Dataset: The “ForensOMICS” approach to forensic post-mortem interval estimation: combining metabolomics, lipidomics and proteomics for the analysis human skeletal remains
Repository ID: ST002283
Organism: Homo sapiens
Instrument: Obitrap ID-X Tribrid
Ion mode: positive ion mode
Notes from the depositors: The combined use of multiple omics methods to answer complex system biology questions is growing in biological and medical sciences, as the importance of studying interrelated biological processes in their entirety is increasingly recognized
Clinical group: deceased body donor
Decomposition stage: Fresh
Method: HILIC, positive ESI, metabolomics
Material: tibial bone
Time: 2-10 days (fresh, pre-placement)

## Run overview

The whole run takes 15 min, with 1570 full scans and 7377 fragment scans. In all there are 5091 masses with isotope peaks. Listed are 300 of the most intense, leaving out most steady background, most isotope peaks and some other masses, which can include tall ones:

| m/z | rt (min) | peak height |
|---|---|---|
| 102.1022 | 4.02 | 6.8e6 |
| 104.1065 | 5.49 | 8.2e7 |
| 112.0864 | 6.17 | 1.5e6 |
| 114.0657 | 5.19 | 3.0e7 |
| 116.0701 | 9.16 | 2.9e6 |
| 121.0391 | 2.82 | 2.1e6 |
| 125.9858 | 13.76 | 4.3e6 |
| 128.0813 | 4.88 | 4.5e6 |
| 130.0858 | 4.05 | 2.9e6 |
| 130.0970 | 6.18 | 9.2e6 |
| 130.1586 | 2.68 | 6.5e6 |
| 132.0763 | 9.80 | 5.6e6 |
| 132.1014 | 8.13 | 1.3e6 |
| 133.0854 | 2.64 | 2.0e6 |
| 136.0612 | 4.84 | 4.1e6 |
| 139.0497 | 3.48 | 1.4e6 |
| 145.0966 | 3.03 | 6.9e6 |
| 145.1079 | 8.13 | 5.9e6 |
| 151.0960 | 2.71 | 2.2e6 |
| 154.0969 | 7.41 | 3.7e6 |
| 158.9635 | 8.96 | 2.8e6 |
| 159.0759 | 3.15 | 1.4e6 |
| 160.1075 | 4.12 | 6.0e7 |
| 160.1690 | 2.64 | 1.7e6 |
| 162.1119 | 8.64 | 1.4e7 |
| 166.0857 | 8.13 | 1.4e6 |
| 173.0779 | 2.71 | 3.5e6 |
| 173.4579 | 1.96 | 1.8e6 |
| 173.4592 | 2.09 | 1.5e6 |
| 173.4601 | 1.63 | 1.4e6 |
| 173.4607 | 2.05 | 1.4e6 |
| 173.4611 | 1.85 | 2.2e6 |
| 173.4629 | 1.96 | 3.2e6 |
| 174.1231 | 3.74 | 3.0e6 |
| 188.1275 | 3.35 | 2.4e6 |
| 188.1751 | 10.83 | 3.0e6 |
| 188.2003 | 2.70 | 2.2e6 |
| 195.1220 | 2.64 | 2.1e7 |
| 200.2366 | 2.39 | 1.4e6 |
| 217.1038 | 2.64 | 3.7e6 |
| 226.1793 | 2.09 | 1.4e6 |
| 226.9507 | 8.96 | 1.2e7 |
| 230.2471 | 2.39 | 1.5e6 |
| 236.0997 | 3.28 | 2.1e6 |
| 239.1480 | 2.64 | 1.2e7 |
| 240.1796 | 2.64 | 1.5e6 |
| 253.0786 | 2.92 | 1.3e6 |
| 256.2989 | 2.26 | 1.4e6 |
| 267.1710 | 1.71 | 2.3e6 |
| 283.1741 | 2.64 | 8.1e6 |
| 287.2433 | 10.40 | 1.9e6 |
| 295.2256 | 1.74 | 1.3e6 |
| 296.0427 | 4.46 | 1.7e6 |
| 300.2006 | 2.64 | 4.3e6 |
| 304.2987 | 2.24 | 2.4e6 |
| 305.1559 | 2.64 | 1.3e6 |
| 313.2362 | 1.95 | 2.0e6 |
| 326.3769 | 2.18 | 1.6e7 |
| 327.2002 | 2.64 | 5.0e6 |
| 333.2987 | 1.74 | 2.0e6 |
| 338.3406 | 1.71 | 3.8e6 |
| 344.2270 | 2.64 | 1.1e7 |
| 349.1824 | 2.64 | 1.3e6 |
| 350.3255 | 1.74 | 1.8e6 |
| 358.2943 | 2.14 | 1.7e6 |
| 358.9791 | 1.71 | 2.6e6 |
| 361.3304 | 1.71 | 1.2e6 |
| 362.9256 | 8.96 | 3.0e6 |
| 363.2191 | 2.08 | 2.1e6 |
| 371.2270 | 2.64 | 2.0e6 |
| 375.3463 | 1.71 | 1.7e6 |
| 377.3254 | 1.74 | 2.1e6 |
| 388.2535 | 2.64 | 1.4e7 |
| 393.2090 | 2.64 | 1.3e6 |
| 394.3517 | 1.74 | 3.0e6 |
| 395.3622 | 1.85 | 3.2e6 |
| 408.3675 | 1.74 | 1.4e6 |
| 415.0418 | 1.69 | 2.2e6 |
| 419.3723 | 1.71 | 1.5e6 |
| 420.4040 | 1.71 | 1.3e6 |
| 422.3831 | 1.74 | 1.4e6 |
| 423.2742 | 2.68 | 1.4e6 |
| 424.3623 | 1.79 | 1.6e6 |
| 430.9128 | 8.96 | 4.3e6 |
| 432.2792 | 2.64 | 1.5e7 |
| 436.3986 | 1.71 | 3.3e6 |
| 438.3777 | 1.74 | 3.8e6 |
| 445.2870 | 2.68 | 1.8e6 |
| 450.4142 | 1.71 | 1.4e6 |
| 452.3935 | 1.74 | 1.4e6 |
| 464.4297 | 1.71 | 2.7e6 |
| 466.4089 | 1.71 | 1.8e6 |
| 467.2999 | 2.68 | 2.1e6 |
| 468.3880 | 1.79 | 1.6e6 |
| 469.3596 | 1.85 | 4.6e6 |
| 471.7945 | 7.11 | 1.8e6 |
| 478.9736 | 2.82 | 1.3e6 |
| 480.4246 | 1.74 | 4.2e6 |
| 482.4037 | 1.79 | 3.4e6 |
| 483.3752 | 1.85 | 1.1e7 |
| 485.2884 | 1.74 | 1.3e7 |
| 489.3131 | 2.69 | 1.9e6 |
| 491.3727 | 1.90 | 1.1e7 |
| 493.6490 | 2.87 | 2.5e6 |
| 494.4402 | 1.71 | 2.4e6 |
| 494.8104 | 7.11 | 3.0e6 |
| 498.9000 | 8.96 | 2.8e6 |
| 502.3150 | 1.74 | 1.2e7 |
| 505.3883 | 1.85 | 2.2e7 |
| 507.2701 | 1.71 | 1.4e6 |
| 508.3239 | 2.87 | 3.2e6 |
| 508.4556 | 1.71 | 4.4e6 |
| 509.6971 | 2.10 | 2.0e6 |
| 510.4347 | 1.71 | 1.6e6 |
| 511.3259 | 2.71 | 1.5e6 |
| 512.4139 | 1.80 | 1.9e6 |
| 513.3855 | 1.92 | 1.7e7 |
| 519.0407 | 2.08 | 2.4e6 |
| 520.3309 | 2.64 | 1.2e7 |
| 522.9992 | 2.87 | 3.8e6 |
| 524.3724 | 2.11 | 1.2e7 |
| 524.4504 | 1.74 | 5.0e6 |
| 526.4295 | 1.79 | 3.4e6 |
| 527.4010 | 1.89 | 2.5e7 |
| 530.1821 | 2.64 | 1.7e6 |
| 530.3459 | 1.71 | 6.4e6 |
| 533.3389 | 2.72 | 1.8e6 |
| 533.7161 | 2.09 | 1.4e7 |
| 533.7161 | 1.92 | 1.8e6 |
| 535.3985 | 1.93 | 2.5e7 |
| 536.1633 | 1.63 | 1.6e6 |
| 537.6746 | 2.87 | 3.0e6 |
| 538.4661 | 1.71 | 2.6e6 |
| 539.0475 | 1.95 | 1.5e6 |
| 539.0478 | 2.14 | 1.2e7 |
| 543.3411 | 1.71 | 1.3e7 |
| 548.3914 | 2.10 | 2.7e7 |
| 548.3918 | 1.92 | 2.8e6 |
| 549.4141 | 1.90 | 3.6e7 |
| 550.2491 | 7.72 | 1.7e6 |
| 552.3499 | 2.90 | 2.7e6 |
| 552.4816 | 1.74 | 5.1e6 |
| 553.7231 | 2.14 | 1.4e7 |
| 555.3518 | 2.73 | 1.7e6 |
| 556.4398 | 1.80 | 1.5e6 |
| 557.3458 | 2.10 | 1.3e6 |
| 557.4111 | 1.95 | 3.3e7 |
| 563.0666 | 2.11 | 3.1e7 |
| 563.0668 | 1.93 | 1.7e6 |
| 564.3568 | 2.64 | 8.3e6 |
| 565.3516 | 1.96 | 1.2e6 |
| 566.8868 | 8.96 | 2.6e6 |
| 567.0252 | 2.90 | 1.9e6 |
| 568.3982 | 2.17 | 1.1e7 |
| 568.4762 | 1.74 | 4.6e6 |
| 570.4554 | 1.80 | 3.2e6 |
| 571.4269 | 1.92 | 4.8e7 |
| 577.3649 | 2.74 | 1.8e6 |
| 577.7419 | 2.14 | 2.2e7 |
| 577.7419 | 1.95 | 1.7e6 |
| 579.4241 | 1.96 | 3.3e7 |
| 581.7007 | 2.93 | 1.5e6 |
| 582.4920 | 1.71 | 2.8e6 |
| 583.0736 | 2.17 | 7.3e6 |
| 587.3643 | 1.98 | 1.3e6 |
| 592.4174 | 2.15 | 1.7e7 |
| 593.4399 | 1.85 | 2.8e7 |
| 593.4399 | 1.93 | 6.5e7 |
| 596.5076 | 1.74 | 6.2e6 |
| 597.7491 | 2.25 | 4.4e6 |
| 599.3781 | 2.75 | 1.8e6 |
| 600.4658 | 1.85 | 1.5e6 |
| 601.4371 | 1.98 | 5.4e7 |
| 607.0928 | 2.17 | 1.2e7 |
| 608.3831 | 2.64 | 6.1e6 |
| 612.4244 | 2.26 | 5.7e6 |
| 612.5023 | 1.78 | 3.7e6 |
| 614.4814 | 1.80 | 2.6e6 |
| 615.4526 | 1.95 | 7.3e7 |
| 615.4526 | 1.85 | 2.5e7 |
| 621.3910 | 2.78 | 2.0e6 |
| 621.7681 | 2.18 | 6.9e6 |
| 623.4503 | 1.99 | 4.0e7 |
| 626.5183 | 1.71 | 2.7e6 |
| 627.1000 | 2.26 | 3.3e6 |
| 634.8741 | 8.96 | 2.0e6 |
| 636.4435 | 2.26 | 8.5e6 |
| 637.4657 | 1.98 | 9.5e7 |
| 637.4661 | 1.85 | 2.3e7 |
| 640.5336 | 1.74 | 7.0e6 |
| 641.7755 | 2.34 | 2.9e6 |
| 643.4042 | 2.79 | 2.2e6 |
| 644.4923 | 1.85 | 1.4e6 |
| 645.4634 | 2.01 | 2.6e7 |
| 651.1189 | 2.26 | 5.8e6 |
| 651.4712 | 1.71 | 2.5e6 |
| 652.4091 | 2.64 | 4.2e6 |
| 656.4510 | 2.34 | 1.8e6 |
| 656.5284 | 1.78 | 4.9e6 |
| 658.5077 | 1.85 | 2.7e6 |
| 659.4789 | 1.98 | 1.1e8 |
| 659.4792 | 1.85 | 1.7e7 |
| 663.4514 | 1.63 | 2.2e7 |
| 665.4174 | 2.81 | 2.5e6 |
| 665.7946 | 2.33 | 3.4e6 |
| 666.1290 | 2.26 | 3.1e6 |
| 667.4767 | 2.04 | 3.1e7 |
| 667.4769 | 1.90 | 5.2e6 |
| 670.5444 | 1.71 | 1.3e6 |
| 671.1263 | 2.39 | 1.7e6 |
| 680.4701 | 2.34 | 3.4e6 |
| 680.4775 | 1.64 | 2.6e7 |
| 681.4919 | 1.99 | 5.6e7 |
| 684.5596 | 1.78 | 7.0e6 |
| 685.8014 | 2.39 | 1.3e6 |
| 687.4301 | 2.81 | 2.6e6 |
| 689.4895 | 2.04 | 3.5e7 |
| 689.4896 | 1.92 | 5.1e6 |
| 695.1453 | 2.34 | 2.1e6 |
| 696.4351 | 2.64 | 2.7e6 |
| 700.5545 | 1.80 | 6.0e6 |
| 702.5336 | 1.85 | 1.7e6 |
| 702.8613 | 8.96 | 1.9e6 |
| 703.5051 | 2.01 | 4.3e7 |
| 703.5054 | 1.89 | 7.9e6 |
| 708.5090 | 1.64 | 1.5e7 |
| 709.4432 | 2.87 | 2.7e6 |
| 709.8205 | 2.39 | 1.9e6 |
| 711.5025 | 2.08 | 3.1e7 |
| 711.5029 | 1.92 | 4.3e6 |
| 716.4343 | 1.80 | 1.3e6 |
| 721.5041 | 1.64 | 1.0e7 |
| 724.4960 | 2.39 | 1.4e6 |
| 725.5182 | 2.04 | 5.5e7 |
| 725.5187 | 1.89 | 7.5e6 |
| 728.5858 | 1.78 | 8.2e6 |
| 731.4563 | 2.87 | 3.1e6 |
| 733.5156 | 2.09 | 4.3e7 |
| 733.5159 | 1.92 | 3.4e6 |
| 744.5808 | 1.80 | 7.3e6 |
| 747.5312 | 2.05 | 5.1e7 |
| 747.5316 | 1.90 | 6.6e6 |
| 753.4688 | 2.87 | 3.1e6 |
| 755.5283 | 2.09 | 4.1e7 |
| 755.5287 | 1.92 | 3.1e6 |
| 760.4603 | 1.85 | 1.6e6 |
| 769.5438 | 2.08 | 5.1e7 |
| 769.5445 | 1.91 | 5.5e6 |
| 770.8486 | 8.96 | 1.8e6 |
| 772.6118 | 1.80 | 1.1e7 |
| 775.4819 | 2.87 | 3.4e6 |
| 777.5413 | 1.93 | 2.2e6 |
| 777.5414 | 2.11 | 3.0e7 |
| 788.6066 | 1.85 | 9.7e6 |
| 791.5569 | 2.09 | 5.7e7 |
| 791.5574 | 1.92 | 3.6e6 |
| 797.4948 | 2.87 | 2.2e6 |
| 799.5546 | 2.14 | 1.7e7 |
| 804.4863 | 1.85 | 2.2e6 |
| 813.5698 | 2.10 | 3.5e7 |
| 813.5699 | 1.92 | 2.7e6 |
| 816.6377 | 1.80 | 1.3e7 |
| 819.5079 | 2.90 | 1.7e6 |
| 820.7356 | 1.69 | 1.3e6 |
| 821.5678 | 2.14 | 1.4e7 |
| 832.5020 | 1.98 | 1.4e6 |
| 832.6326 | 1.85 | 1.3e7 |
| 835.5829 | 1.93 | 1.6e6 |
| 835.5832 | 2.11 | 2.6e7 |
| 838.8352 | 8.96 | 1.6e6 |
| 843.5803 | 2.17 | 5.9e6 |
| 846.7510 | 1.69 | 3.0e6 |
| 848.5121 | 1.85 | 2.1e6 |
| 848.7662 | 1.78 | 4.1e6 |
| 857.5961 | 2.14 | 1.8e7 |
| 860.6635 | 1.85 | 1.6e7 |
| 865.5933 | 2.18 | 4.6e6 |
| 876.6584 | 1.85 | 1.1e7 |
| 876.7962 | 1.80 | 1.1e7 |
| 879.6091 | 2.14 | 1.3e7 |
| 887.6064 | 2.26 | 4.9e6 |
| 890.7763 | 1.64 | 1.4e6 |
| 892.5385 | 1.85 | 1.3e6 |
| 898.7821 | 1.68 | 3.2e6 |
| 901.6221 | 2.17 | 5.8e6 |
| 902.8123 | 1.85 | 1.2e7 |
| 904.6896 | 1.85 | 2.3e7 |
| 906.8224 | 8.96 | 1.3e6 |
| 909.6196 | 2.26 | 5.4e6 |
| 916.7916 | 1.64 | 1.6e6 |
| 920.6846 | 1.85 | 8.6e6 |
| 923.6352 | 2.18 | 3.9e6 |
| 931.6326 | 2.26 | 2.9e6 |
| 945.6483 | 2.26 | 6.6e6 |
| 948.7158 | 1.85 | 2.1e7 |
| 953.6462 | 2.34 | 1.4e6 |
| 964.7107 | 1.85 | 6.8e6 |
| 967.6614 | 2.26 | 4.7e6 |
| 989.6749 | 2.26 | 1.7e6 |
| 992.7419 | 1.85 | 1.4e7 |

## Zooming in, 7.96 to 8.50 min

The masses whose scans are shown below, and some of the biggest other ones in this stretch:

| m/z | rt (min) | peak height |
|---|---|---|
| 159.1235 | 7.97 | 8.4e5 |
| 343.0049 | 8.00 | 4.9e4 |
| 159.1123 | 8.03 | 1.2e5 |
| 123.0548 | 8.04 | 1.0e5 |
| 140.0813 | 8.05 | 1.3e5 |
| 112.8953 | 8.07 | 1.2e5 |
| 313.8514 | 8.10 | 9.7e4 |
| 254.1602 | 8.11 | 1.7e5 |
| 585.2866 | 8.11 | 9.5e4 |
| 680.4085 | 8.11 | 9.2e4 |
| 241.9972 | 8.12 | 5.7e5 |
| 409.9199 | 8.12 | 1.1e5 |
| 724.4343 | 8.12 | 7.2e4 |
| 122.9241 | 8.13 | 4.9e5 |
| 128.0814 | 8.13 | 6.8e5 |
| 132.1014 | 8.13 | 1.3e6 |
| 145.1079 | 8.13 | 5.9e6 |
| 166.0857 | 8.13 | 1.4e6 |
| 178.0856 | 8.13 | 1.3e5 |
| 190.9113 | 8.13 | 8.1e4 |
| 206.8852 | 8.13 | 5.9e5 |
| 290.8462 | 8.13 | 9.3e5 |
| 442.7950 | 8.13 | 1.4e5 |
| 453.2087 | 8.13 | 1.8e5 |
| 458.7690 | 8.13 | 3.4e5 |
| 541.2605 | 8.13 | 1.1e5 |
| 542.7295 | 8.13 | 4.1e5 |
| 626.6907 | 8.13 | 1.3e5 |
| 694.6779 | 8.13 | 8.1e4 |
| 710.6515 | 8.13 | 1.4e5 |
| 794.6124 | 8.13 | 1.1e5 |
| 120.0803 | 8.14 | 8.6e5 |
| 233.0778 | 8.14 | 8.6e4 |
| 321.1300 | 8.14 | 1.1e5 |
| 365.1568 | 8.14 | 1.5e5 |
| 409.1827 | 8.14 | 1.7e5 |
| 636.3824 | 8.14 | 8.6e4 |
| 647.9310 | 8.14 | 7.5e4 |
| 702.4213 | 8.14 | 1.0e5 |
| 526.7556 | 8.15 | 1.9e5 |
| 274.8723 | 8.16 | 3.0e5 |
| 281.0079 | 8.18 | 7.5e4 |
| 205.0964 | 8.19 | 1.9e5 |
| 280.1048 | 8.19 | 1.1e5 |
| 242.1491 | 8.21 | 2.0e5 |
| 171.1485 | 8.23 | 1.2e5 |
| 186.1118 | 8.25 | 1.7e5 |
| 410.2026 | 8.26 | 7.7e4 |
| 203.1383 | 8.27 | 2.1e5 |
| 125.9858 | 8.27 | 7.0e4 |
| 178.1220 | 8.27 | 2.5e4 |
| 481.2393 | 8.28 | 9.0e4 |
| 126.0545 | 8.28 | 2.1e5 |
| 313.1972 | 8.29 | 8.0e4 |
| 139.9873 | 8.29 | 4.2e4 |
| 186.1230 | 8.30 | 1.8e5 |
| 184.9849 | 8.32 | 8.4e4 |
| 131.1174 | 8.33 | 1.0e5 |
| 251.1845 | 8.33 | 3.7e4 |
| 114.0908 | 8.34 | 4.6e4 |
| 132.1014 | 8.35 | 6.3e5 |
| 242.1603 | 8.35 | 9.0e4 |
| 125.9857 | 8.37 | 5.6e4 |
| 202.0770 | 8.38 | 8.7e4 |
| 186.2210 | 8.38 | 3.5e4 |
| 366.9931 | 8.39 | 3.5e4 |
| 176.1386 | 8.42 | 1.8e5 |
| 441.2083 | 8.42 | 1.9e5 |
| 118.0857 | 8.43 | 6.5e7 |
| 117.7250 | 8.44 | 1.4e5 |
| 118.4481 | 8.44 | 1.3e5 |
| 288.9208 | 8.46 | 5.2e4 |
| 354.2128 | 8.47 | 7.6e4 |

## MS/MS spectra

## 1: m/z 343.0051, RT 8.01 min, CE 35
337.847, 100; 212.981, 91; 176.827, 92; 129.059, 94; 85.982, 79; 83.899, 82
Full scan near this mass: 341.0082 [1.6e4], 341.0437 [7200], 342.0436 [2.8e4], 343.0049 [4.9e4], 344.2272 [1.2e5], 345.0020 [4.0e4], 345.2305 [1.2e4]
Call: Reads as inorganic or metal-containing ion.

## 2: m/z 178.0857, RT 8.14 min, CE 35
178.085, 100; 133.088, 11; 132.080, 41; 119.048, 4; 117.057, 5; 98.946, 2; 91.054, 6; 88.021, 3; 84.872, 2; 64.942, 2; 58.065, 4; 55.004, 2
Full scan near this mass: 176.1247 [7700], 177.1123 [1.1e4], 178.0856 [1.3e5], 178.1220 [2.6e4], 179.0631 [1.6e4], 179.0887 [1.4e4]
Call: C10H12NO2+; most likely C10H11NO2 as [M+H]+. No structure assigned.
Structure candidates for C10H11NO2 [M+H]+, most likely first:
- 1,2,3,4-tetrahydroquinoline-2-carboxylic acid, O=C(O)C1CCc2ccccc2N1, p=44%
- 1,2,3,4-tetrahydroquinolin-2-yl formate, O=COC1CCc2ccccc2N1, p=4%
- none of these, p=52%
Assigned peaks:
- m/z 58.065 C3H8N+
- m/z 91.054 C7H7+ (loss of C3H5NO2)
- m/z 117.057 C8H7N+•
- m/z 119.048 C8H7O+ (loss of C2H5NO)
- m/z 132.080 C9H10N+ (loss of CH2O2)
- m/z 178.085 C10H12NO2+ (precursor)

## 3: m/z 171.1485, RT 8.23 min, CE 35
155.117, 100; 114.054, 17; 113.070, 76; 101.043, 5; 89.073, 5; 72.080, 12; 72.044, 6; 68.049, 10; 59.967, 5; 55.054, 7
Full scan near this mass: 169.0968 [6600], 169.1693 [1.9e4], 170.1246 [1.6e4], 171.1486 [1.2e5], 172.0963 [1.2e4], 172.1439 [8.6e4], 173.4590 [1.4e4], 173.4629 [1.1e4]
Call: The ion is C9H19N2O+.
Assigned peaks:
- m/z 55.054 C4H7+
- m/z 68.049 C4H6N+
- m/z 72.044 C3H6NO+ (loss of C6H13N)
- m/z 72.080 C4H10N+ (loss of C5H9NO)
- m/z 113.070 C5H9N2O+ (loss of C4H10)
- m/z 155.117 C8H15N2O+ (loss of CH4)

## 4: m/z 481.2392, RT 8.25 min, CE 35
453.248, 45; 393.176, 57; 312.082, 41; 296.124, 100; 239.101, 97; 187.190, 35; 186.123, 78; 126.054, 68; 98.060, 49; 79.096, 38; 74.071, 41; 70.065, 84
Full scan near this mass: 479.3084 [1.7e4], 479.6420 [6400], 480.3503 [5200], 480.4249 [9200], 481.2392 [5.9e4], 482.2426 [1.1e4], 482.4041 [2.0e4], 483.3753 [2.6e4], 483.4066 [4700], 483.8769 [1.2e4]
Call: C21H33N6O7+; most likely C21H32N6O7 as [M+H]+. No structure assigned.
Structure candidates for C21H32N6O7 [M+H]+, most likely first:
- CC(NC(=O)C1CCCN1C(=O)CNC(=O)C1CC(O)CN1C(=O)C1CCCN1C=O)C(N)=O (in silico), p=22%
- none of these, p=78%
Assigned peaks:
- m/z 70.065 C4H8N+
- m/z 98.060 C5H8NO+
- m/z 126.054 C6H8NO2+
- m/z 186.123 C8H16N3O2+
- m/z 187.190 C9H23N4+
- m/z 239.101 C11H15N2O4+
- m/z 312.082 C12H14N3O7+

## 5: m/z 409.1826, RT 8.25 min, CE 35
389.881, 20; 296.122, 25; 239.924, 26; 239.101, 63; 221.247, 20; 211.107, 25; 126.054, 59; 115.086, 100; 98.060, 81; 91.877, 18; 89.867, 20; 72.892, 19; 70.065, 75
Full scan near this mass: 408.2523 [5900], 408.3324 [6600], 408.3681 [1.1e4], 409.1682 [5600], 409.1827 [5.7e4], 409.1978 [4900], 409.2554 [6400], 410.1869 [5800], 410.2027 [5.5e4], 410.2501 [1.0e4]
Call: Tentative composition C17H30KN4O5+. This ion alone may not settle the call.
Assigned peaks:
- m/z 70.065 C4H8N+
- m/z 98.060 C5H8NO+
- m/z 115.086 C5H11N2O+
- m/z 126.054 C6H8NO2+
- m/z 211.107 C10H15N2O3+
- m/z 239.101 C11H15N2O4+
- m/z 296.122 C13H18N3O5+

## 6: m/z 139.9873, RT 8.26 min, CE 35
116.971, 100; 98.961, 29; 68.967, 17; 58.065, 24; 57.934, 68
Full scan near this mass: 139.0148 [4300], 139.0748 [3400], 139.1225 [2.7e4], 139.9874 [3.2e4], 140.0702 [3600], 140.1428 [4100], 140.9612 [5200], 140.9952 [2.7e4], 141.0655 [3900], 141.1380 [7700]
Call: Reads as inorganic or metal-containing ion.

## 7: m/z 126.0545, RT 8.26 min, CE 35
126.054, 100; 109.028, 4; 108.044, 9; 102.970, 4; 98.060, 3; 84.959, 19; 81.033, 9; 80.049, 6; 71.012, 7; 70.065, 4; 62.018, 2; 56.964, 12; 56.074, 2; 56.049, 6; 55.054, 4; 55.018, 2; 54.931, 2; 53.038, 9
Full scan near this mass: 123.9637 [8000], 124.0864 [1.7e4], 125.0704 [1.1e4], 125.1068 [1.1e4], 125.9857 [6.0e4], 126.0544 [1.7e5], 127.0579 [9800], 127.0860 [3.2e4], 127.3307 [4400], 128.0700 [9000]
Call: C6H8NO2+; most likely C6H7NO2 as [M+H]+. No structure assigned.
Structure candidates for C6H7NO2 [M+H]+, most likely first:
- 7-methyl-4H-1,4-oxazepin-5-one, CC1=CC(=O)NC=CO1, p=9%
- 2-methyl-4H-1,4-oxazepin-5-one, CC1=CNC(=O)C=CO1, p=6%
- Cc1occc(=O)c1N (in silico), p=4%
- 2-methyl-1,4-oxazepin-6-ol, CC1=CN=CC(O)=CO1, p=3%
- Cc1c(N)occc1=O (in silico), p=3%
- none of these, p=75%
Assigned peaks:
- m/z 53.038 C4H5+ (loss of C2H3NO2)
- m/z 55.018 C3H3O+ (loss of C3H5NO)
- m/z 55.054 C4H7+ (loss of C2HNO2)
- m/z 56.049 C3H6N+ (loss of C3H2O2)
- m/z 70.065 C4H8N+ (loss of C2O2)
- m/z 71.012 C3H3O2+ (loss of C3H5N)
- m/z 80.049 C5H6N+ (loss of CH2O2)
- m/z 81.033 C5H5O+ (loss of CH3NO)
- m/z 98.060 C5H8NO+ (loss of CO)
- m/z 108.044 C6H6NO+ (loss of H2O)
- m/z 109.028 C6H5O2+ (loss of NH3)
- m/z 126.054 C6H8NO2+ (precursor)

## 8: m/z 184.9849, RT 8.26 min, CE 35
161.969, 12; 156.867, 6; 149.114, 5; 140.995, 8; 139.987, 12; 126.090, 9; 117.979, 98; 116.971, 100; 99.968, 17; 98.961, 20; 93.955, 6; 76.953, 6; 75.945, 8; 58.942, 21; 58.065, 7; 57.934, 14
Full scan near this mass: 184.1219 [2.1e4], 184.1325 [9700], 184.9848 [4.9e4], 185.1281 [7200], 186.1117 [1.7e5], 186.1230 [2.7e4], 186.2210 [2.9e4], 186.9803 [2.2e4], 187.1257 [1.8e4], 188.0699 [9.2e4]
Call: Reads as inorganic or metal-containing ion.

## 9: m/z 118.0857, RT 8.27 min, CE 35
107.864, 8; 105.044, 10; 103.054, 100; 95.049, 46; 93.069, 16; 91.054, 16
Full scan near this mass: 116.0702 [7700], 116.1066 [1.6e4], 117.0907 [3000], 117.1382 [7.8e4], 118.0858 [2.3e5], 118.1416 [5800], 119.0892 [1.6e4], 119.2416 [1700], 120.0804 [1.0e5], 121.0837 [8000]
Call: The ion is C5H12NO2+. Some main peaks are unassigned, so the spectrum may be mixed.

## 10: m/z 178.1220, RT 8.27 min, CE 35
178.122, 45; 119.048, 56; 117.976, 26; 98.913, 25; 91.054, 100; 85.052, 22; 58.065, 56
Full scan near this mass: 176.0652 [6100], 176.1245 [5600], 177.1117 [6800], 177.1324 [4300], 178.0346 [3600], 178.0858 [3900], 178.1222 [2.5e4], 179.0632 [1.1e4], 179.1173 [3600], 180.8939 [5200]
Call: The ion is C11H16NO+.
Structure candidates for C11H16NO [M]+, most likely first:
- (3-formylphenyl)methyl-trimethylazanium, C[N+](C)(C)Cc1cccc(C=O)c1, p=17%
- (2-formylphenyl)methyl-trimethylazanium, C[N+](C)(C)Cc1ccccc1C=O, p=17%
- trimethyl(phenacyl)azanium, C[N+](C)(C)CC(=O)c1ccccc1, p=16%
- (4-formylphenyl)methyl-trimethylazanium, C[N+](C)(C)Cc1ccc(C=O)cc1, p=4%
- none of these, p=46%
Assigned peaks:
- m/z 58.065 C3H8N+
- m/z 91.054 C7H7+ (loss of C4H9NO)
- m/z 119.048 C8H7O+ (loss of C3H9N)
- m/z 178.122 C11H16NO+ (precursor)

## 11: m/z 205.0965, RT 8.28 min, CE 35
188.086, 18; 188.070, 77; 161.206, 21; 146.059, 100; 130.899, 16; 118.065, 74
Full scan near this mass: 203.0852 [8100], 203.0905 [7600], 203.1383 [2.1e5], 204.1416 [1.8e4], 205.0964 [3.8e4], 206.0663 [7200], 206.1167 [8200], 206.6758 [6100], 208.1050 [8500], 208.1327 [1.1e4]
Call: Likely Tryptophan, NC(Cc1c[nH]c2ccccc12)C(=O)O (C11H12N2O2, [M+H]+).
Structure candidates for C11H12N2O2 [M+H]+, most likely first:
- Tryptophan, NC(Cc1c[nH]c2ccccc12)C(=O)O, p=71%
- none of these, p=29%
Assigned peaks:
- m/z 118.065 C8H8N+ (piece *c1c[nH]c2ccccc12)
- m/z 146.059 C9H8NO+ (loss of C2H5NO)
- m/z 188.070 C11H10NO2+ (loss of NH3)

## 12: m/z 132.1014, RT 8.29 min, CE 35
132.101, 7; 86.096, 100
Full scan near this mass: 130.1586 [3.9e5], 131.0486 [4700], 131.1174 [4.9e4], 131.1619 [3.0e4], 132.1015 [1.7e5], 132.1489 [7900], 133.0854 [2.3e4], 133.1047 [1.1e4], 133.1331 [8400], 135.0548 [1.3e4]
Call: [M+H]+ of C6H13NO2; a weak lead is Isoleucine, CCC(C)C(N)C(=O)O or something close to it. Class: Carboxylic acids and derivatives.
Assigned peaks:
- m/z 86.096 C5H12N+ (loss of CH2O2)
- m/z 132.101 C6H14NO2+ (precursor)

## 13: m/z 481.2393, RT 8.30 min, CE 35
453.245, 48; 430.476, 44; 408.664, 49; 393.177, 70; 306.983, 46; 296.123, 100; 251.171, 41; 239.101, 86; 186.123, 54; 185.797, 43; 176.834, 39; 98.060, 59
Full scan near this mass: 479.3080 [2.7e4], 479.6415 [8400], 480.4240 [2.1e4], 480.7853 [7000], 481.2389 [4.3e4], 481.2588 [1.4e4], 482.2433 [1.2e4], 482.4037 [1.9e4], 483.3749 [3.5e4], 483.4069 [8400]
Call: C21H33N6O7+; most likely C21H32N6O7 as [M+H]+. No structure assigned. A better scan would help confirm this.
Structure candidates for C21H32N6O7 [M+H]+, most likely first:
- CC(NC(=O)C1CCCN1C(=O)CNC(=O)C1CC(O)CN1C(=O)C1CCCN1C=O)C(N)=O (in silico), p=18%
- none of these, p=82%
Assigned peaks:
- m/z 98.060 C5H8NO+
- m/z 186.123 C8H16N3O2+
- m/z 239.101 C11H15N2O4+
- m/z 296.123 C13H18N3O5+

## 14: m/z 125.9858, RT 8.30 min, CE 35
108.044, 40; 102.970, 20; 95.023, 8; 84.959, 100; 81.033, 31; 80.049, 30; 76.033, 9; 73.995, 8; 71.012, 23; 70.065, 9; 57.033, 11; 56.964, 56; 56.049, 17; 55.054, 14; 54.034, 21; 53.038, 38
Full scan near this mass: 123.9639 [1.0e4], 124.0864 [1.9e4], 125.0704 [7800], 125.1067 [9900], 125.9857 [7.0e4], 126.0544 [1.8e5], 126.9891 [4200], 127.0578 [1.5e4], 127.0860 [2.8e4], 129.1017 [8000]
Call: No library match. No formula scored well. The spectrum may be mixed.

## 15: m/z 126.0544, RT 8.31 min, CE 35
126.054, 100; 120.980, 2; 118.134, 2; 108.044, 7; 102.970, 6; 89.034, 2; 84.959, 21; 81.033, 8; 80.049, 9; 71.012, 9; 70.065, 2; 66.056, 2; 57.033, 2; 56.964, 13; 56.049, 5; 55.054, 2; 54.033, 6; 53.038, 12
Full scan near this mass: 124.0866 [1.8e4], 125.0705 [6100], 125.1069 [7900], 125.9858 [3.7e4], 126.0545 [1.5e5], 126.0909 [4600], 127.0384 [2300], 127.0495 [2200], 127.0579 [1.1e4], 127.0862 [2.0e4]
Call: C6H8NO2+; most likely C6H7NO2 as [M+H]+. No structure assigned.
Structure candidates for C6H7NO2 [M+H]+, most likely first:
- 7-methyl-4H-1,4-oxazepin-5-one, CC1=CC(=O)NC=CO1, p=9%
- 2-methyl-4H-1,4-oxazepin-5-one, CC1=CNC(=O)C=CO1, p=6%
- Cc1occc(=O)c1N (in silico), p=4%
- 2-methyl-1,4-oxazepin-6-ol, CC1=CN=CC(O)=CO1, p=3%
- Cc1c(N)occc1=O (in silico), p=3%
- none of these, p=75%
Assigned peaks:
- m/z 53.038 C4H5+ (loss of C2H3NO2)
- m/z 54.033 C3H4N+ (loss of C3H4O2)
- m/z 55.054 C4H7+ (loss of C2HNO2)
- m/z 56.049 C3H6N+ (loss of C3H2O2)
- m/z 57.033 C3H5O+ (loss of C3H3NO)
- m/z 70.065 C4H8N+ (loss of C2O2)
- m/z 71.012 C3H3O2+ (loss of C3H5N)
- m/z 80.049 C5H6N+ (loss of CH2O2)
- m/z 81.033 C5H5O+ (loss of CH3NO)
- m/z 108.044 C6H6NO+ (loss of H2O)
- m/z 126.054 C6H8NO2+ (precursor)

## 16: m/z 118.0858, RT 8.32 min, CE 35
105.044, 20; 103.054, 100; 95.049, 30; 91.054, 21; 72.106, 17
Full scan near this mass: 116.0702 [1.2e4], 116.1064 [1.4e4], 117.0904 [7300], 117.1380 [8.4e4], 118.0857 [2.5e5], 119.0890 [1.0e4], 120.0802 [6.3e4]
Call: The ion is C5H12NO2+. Some main peaks are unassigned, so the spectrum may be mixed.

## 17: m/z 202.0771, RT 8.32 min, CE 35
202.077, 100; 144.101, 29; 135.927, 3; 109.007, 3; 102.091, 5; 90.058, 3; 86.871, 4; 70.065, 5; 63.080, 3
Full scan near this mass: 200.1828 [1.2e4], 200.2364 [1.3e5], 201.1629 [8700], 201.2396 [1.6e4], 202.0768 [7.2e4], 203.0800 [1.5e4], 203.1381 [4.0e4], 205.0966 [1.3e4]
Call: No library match. No formula scored well.

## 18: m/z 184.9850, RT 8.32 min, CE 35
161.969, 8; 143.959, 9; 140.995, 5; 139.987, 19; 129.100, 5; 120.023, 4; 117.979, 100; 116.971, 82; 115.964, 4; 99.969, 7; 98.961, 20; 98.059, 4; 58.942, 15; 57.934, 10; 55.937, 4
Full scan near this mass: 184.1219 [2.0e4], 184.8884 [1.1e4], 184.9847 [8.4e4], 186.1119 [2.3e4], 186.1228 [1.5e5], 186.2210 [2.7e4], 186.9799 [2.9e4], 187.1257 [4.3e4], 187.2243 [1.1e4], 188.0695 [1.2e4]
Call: Reads as inorganic or metal-containing ion.

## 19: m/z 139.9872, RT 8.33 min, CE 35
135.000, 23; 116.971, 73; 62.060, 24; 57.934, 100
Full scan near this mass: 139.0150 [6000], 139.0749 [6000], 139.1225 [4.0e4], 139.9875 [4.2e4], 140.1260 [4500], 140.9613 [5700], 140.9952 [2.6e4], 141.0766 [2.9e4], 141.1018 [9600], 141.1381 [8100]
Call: Reads as inorganic or metal-containing ion.

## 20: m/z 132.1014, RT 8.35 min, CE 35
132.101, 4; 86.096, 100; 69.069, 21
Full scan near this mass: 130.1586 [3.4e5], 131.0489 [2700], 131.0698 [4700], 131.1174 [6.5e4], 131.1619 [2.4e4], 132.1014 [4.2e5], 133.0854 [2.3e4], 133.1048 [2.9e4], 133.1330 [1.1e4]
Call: [M+H]+ of C6H13NO2; a weak lead is Isoleucine, CCC(C)C(N)C(=O)O or something close to it. Class: Carboxylic acids and derivatives.
Assigned peaks:
- m/z 69.069 C5H9+ (loss of CH5NO2)
- m/z 86.096 C5H12N+ (loss of CH2O2)
- m/z 132.101 C6H14NO2+ (precursor)

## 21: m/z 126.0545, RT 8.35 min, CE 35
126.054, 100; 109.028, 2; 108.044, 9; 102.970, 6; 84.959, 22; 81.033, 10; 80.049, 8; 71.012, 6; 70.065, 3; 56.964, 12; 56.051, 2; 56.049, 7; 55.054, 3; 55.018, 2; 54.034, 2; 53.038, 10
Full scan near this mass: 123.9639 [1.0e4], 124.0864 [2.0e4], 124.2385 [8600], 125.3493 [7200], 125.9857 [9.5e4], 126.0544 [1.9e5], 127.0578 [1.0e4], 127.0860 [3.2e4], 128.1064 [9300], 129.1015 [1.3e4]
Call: C6H8NO2+; most likely C6H7NO2 as [M+H]+. No structure assigned.
Structure candidates for C6H7NO2 [M+H]+, most likely first:
- 7-methyl-4H-1,4-oxazepin-5-one, CC1=CC(=O)NC=CO1, p=9%
- 2-methyl-4H-1,4-oxazepin-5-one, CC1=CNC(=O)C=CO1, p=6%
- Cc1occc(=O)c1N (in silico), p=4%
- 2-methyl-1,4-oxazepin-6-ol, CC1=CN=CC(O)=CO1, p=3%
- Cc1c(N)occc1=O (in silico), p=3%
- none of these, p=75%
Assigned peaks:
- m/z 53.038 C4H5+ (loss of C2H3NO2)
- m/z 54.034 C3H4N+ (loss of C3H4O2)
- m/z 55.018 C3H3O+ (loss of C3H5NO)
- m/z 55.054 C4H7+ (loss of C2HNO2)
- m/z 56.049 C3H6N+ (loss of C3H2O2)
- m/z 70.065 C4H8N+ (loss of C2O2)
- m/z 71.012 C3H3O2+ (loss of C3H5N)
- m/z 80.049 C5H6N+ (loss of CH2O2)
- m/z 81.033 C5H5O+ (loss of CH3NO)
- m/z 108.044 C6H6NO+ (loss of H2O)
- m/z 109.028 C6H5O2+ (loss of NH3)
- m/z 126.054 C6H8NO2+ (precursor)

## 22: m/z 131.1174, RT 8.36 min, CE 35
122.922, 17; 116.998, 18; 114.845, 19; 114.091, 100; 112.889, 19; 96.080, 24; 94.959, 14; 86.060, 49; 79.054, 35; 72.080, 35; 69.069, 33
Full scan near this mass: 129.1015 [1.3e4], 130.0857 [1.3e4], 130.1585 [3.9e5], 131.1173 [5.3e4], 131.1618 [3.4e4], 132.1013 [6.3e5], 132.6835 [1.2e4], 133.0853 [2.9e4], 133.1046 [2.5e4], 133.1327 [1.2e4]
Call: [M+H]+ of C6H14N2O; best candidate, uncertain: epsilon-aminocaproamide, NCCCCCC(N)=O.
Structure candidates for C6H14N2O [M+H]+, most likely first:
- epsilon-aminocaproamide, NCCCCCC(N)=O, p=52%
- none of these, p=48%
Assigned peaks:
- m/z 69.069 C5H9+ (loss of CH6N2O)
- m/z 72.080 C4H10N+ (loss of C2H5NO)
- m/z 86.060 C4H8NO+ (loss of C2H7N)
- m/z 96.080 C6H10N+ (loss of H2O + NH3)
- m/z 114.091 C6H12NO+ (loss of NH3)

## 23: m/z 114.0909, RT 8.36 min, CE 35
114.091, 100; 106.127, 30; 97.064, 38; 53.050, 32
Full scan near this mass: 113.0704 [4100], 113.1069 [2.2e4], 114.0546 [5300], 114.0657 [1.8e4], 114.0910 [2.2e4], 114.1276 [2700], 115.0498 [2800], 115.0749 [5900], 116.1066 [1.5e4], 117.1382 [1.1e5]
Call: The ion is C6H12NO+. The spectrum may be mixed.

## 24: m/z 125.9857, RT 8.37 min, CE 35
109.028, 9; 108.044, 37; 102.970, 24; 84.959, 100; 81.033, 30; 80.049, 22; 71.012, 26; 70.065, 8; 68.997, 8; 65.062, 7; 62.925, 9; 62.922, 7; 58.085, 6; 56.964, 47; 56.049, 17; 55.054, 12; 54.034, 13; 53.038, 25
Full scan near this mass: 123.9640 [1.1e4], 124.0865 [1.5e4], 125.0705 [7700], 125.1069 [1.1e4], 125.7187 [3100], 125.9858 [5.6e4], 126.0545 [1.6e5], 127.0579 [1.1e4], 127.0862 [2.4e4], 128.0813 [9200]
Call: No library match. No formula scored well. The spectrum may be mixed.

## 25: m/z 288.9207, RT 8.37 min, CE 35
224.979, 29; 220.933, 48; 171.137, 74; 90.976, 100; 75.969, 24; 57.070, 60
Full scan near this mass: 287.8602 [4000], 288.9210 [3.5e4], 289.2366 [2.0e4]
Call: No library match. No formula scored well.

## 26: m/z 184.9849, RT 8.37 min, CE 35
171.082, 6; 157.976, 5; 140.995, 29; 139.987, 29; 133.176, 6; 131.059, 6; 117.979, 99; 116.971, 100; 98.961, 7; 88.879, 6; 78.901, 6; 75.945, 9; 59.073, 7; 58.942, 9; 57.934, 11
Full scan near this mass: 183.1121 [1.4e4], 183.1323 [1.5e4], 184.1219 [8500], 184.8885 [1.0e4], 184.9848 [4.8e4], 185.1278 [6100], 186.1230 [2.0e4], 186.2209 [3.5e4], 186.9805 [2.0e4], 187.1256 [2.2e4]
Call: Reads as inorganic or metal-containing ion.

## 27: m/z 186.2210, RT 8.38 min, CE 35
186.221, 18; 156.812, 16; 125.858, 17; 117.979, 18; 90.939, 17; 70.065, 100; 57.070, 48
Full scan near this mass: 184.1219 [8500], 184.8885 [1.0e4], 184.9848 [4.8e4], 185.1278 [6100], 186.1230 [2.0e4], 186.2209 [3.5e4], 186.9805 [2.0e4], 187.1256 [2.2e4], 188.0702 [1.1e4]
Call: The ion is C12H28N+.

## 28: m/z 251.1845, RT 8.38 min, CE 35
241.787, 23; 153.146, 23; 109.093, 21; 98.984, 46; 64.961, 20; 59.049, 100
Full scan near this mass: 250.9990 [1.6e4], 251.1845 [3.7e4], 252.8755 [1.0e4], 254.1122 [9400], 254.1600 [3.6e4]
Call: The ion is C12H27O5+. A better scan would help confirm this. Some main peaks are unassigned, so the spectrum may be mixed.

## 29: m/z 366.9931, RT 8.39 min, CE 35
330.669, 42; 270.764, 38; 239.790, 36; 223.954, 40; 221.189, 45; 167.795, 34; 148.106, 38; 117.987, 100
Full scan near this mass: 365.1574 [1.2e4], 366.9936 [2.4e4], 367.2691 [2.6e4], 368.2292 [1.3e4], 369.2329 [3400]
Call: Reads as inorganic or metal-containing ion. The spectrum may be mixed.

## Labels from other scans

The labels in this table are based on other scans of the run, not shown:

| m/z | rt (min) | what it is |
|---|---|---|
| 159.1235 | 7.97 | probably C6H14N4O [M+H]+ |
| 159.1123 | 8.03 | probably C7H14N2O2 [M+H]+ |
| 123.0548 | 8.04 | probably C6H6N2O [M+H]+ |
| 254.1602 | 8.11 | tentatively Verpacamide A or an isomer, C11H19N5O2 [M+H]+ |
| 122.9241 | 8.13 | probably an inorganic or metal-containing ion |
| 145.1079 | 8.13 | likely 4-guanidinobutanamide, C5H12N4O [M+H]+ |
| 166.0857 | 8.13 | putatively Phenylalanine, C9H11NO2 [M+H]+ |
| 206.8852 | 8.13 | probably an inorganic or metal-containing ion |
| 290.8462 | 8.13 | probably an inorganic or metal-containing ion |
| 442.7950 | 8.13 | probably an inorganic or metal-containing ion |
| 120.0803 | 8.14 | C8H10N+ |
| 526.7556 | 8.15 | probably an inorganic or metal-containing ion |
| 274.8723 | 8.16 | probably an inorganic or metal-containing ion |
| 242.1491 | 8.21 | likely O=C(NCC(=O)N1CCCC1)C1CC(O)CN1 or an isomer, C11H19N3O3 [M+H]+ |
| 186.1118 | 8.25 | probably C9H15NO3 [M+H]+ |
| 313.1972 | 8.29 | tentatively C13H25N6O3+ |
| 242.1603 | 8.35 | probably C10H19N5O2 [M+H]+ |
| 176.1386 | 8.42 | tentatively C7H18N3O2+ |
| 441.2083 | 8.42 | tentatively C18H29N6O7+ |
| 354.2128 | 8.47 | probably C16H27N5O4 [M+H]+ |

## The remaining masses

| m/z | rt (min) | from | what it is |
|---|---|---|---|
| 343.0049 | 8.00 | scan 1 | probably an inorganic or metal-containing ion |
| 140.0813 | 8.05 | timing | probably [M+NH4]+ of the molecule that gives 123.0548 (C6H6N2O) |
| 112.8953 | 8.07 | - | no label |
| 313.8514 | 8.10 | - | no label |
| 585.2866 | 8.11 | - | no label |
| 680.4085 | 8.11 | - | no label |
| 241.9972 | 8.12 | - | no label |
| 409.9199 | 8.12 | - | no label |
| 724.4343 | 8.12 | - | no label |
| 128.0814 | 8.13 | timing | probably [M+H-NH3]+ of the molecule that gives 145.1079 (likely 4-guanidinobutanamide) |
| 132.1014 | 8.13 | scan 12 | tentatively Isoleucine or an isomer, C6H13NO2 [M+H]+ |
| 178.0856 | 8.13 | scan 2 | probably C10H11NO2 [M+H]+ |
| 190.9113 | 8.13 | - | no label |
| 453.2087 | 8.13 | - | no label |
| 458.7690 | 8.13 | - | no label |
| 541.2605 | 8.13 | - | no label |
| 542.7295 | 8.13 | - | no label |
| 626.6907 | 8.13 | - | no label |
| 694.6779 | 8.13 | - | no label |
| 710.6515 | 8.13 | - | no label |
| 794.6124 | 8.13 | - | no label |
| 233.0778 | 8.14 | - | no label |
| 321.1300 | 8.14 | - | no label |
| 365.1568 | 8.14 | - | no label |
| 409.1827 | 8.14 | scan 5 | tentatively C17H30KN4O5+ |
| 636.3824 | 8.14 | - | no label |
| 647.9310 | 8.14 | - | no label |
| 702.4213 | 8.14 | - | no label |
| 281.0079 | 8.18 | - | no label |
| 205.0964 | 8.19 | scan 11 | likely Tryptophan, C11H12N2O2 [M+H]+ |
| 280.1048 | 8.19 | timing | probably [M+K]+ of the molecule that gives 242.1491 (likely O=C(NCC(=O)N1CCCC1)C1CC(O)CN1 or an isomer) |
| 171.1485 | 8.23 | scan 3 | C9H19N2O+ |
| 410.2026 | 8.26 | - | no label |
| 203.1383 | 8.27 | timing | probably [M+NH4]+ of the molecule that gives 186.1118 (C9H15NO3) |
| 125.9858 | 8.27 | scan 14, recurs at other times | no label (perhaps background, or a peak's tail) |
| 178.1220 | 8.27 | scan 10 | C11H16NO+ |
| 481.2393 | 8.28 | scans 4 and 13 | probably C21H32N6O7 [M+H]+ |
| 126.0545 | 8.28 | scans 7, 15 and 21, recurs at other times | probably C6H7NO2 [M+H]+ (perhaps background, or a peak's tail) |
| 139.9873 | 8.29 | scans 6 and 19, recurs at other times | probably an inorganic or metal-containing ion (perhaps background, or a peak's tail) |
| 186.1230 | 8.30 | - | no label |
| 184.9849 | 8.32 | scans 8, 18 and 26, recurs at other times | probably an inorganic or metal-containing ion (perhaps background, or a peak's tail) |
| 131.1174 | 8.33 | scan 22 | tentatively epsilon-aminocaproamide, C6H14N2O [M+H]+ |
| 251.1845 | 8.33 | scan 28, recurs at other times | probably C12H27O5+ (the spectrum may be mixed) (perhaps background, or a peak's tail) |
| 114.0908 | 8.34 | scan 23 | probably C6H12NO+ (the spectrum may be mixed) |
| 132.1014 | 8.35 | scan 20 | tentatively Isoleucine or an isomer, C6H13NO2 [M+H]+ |
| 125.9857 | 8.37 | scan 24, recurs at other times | no label (perhaps background, or a peak's tail) |
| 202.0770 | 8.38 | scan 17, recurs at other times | no label (perhaps background, or a peak's tail) |
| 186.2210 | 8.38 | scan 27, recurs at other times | probably C12H28N+ (perhaps background, or a peak's tail) |
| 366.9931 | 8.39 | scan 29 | probably an inorganic or metal-containing ion |
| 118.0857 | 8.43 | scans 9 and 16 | probably C5H12NO2+ (the spectrum may be mixed) |
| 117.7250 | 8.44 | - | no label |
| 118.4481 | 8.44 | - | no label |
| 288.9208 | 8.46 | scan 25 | no label |

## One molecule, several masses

- At 8.04 min, 2 masses probably come from one molecule, C6H6N2O: 123.0548 [M+H]+ and 140.0813 [M+NH4]+.
- At 8.13 min, 2 masses probably come from one molecule, likely 4-guanidinobutanamide (C5H12N4O): 145.1079 [M+H]+ and 128.0814 [M+H-NH3]+.
- At 8.21 min, 2 masses probably come from one molecule, likely O=C(NCC(=O)N1CCCC1)C1CC(O)CN1 or an isomer (C11H19N3O3): 242.1491 [M+H]+ and 280.1048 [M+K]+.
- At 8.25 min, 2 masses probably come from one molecule, C9H15NO3: 186.1118 [M+H]+ and 203.1383 [M+NH4]+.